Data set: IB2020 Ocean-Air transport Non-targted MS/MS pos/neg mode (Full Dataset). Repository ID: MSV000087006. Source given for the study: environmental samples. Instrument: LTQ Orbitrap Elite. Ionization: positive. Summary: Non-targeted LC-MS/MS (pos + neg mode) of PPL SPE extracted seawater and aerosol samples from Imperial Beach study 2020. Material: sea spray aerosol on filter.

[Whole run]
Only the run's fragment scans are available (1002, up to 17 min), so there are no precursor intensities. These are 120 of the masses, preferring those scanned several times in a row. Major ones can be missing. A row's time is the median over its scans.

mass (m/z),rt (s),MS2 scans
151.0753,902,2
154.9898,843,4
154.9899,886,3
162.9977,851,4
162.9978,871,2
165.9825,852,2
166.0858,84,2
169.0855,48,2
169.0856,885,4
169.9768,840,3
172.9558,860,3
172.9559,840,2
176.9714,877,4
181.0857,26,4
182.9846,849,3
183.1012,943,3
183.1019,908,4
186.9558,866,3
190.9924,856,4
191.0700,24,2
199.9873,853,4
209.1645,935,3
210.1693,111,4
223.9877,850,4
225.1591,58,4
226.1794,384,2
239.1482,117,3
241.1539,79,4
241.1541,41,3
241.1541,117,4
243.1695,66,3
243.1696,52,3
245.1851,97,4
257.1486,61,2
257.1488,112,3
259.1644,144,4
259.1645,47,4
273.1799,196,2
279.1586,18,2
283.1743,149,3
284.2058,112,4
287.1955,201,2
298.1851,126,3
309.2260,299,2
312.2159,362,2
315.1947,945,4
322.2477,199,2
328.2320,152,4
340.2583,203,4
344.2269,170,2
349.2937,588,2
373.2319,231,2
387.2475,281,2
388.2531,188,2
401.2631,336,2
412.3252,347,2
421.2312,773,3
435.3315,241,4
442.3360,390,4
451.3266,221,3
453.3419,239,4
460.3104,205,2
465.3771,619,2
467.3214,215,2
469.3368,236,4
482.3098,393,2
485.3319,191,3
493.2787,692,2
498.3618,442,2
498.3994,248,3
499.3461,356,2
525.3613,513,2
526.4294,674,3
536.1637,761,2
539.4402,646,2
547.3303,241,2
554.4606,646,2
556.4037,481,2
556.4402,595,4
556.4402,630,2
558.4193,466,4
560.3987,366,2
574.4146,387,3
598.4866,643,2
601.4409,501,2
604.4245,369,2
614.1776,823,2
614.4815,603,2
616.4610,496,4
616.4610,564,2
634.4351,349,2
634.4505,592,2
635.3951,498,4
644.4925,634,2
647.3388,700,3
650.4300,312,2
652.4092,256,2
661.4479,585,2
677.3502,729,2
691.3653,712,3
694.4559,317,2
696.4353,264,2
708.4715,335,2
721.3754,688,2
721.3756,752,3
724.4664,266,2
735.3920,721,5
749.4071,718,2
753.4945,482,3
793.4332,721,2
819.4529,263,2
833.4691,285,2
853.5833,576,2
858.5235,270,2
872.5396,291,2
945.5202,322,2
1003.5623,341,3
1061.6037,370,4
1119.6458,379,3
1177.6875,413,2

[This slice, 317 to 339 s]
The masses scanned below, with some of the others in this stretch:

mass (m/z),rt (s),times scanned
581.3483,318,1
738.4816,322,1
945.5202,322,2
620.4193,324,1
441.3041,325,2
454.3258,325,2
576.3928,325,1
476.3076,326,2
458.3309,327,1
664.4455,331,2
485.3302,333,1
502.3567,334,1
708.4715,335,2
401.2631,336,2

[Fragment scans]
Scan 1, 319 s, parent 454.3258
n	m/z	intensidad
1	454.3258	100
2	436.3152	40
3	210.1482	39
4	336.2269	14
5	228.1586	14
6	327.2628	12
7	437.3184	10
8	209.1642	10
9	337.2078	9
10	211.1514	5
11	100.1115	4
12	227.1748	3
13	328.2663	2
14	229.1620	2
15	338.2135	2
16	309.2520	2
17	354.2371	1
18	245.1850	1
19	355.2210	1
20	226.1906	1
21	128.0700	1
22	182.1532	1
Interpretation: Likely formula C24H43N3O5 ([M+H]+, ion C24H44N3O5+). (p = 0.99)

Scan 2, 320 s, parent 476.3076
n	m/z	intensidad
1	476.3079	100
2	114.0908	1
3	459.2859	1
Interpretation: Comes out with scan 1, and the two masses fit one molecule, C24H43N3O5, as [M+H]+ there and [M+Na]+ here. That would make the ion C24H43N3NaO5+.

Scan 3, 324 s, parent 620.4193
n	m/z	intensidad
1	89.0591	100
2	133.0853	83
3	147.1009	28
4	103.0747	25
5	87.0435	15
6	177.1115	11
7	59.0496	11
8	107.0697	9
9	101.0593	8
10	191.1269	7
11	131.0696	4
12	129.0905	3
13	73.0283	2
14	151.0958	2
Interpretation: Likely formula C28H58O13 ([M+NH4]+, ion C28H62NO13+). (p = 0.96) Class: Organooxygen compounds.

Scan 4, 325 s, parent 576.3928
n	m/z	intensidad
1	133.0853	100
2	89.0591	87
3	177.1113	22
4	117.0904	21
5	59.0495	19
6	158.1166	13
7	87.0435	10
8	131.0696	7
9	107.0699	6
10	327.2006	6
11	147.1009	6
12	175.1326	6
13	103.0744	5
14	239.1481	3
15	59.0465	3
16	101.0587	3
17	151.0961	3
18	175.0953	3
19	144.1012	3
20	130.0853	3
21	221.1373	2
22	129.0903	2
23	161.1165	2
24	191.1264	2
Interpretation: Likely formula C26H54O12 ([M+NH4]+, ion C26H58NO12+). (p = 0.93). Class: Organooxygen compounds.
Chance of each structure for C26H54O12 [M+NH4]+:
COCCOCCOCCOCCOCCOCCOCCOCCOCCOCCOCCOC(C)C (0.21)
CCCOCCOCCOCCOCCOCCOCCOCCOCCOCCOCCOCCOC (0.09)
CCCOCCOCCOCCOCC(COCCOCCOCCOC)OCCOCCOCCOC (0.04)
other (0.66)

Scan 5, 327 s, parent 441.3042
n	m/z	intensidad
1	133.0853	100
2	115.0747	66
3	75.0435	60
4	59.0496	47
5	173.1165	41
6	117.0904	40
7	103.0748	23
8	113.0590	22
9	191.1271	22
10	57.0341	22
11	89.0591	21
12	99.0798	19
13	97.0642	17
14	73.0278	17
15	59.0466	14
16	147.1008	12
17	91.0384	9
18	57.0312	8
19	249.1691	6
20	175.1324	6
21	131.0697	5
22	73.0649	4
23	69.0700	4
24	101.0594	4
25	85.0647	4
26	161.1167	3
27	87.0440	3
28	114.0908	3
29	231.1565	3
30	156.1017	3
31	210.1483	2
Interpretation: Likely formula C21H44O9 ([M+H]+, ion C21H45O9+). (p = 0.94)

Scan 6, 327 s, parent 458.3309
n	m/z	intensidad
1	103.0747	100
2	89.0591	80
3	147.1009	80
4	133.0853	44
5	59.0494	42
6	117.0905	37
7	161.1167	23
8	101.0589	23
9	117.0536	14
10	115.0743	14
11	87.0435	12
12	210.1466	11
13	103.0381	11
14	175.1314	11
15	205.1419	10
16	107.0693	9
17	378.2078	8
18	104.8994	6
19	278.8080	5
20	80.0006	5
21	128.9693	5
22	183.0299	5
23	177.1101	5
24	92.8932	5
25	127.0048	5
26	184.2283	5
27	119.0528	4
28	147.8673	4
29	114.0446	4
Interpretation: Likely formula C21H44O9 ([M+NH4]+, ion C21H48NO9+). (p = 0.94). Class: Organooxygen compounds.
Chance of each structure for C21H44O9 [M+NH4]+:
CCCCOCCOCCOCCOCCOCCOCCOCCOCCOC (0.17)
other (0.83)

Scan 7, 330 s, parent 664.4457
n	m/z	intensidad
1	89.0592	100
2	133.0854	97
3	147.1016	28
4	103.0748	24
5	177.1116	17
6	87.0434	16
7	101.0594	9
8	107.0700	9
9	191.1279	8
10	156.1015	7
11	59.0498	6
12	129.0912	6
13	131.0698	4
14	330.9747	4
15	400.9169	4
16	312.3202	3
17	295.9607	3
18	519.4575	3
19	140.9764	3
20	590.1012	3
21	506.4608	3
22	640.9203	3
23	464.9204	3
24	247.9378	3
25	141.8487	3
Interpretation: Likely formula C30H62O14 ([M+NH4]+, ion C30H66NO14+). (p = 0.96) Class: Organooxygen compounds.

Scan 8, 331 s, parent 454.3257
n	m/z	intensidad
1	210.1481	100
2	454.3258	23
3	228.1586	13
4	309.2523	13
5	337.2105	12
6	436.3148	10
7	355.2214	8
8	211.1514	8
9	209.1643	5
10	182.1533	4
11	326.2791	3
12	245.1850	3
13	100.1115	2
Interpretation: Ion formula C24H44N3O5+; adduct and structure open. (p = 0.99)

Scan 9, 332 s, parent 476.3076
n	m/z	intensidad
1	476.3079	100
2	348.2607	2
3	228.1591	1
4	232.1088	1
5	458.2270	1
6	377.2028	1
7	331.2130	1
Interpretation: This mass peaks at the same time as that of scan 1, and together they fit one molecule, C24H43N3O5, as [M+H]+ there and [M+Na]+ here. So this ion is probably C24H43N3NaO5+.

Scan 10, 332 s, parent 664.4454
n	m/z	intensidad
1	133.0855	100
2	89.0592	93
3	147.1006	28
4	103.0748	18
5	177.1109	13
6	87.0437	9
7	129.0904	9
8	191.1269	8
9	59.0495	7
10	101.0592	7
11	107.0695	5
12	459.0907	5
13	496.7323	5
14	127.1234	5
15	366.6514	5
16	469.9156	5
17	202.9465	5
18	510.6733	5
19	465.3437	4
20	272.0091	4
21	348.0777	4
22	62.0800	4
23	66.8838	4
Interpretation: Likely formula C30H62O14 ([M+NH4]+, ion C30H66NO14+). (p = 0.95) Class: Organooxygen compounds.

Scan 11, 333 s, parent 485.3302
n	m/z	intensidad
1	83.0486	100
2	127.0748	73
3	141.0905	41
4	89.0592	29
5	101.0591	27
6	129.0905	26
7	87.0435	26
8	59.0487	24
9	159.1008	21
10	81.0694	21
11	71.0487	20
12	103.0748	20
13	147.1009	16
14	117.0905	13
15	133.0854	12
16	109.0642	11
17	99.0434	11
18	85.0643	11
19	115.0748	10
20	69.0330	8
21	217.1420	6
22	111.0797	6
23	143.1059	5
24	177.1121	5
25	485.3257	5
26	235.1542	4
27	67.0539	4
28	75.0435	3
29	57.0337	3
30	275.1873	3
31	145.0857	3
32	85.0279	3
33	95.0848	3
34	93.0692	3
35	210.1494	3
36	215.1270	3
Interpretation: Likely formula C23H48O10 ([M+H]+, ion C23H49O10+). (p = 0.91) Class: Organooxygen compounds.

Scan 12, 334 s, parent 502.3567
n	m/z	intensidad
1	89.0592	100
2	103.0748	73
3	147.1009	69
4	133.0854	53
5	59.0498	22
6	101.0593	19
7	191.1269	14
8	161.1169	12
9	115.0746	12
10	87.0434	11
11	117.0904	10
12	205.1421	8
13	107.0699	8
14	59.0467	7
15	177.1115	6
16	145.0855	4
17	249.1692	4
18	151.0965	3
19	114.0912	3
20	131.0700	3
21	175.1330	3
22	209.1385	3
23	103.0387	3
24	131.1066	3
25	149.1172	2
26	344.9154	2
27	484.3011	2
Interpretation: Likely formula C23H48O10 ([M+NH4]+, ion C23H52NO10+). (p = 0.96) Class: Organooxygen compounds.

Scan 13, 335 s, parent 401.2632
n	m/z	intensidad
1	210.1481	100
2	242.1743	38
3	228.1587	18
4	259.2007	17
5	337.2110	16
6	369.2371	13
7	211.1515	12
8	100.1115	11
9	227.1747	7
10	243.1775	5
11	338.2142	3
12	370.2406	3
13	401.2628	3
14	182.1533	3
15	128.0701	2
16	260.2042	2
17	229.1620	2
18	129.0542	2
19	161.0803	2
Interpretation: Likely formula C20H36N2O6 ([M+H]+, ion C20H37N2O6+). (p = 0.97). Class: Fatty Acyls.
Chance of each structure for C20H36N2O6 [M+H]+:
COC(=O)CCCCC(=O)NCCCCCCNC(=O)CCCCC(=O)OC (0.24)
O=C(O)CCCCCC(=O)NCCCCCCNC(=O)CCCCCC(=O)O (0.03)
other (0.73)

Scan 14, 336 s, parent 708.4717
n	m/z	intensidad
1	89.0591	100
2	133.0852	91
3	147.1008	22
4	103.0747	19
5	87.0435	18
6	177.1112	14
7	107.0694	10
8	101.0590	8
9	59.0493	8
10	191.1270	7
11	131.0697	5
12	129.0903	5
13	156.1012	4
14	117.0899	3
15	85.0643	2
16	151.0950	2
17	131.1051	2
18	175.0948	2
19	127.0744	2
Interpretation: Likely formula C32H66O15 ([M+NH4]+, ion C32H70NO15+). (p = 0.85) Class: Organooxygen compounds.

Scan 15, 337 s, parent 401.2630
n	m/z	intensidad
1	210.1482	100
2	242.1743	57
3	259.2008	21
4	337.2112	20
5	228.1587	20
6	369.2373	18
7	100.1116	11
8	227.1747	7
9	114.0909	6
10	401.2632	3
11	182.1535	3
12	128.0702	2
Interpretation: Likely formula C20H36N2O6 ([M+H]+, ion C20H37N2O6+). (p = 0.99).
Chance of each structure for C20H36N2O6 [M+H]+:
COC(=O)CCCCC(=O)NCCCCCCNC(=O)CCCCC(=O)OC (0.24)
O=C(O)CCCCCC(=O)NCCCCCCNC(=O)CCCCCC(=O)O (0.03)
other (0.73)

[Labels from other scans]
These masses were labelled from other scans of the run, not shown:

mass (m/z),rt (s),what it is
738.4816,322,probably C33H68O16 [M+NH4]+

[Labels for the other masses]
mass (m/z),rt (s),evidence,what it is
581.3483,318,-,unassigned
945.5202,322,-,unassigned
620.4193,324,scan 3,probably C28H58O13 [M+NH4]+
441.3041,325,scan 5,probably C21H44O9 [M+H]+
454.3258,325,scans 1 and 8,probably C24H43N3O5 [M+H]+
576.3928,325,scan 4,probably C26H54O12 [M+NH4]+
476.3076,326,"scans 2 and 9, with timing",probably [M+Na]+ of the molecule that gives 454.3258 (C24H43N3O5)
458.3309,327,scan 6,probably C21H44O9 [M+NH4]+
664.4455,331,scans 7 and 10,probably C30H62O14 [M+NH4]+
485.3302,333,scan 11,probably C23H48O10 [M+H]+
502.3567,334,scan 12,probably C23H48O10 [M+NH4]+
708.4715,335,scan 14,probably C32H66O15 [M+NH4]+
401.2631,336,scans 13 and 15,probably C20H36N2O6 [M+H]+

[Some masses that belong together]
- At 325 s, 2 masses probably come from one molecule, C24H43N3O5: 454.3258 [M+H]+ and 476.3076 [M+Na]+.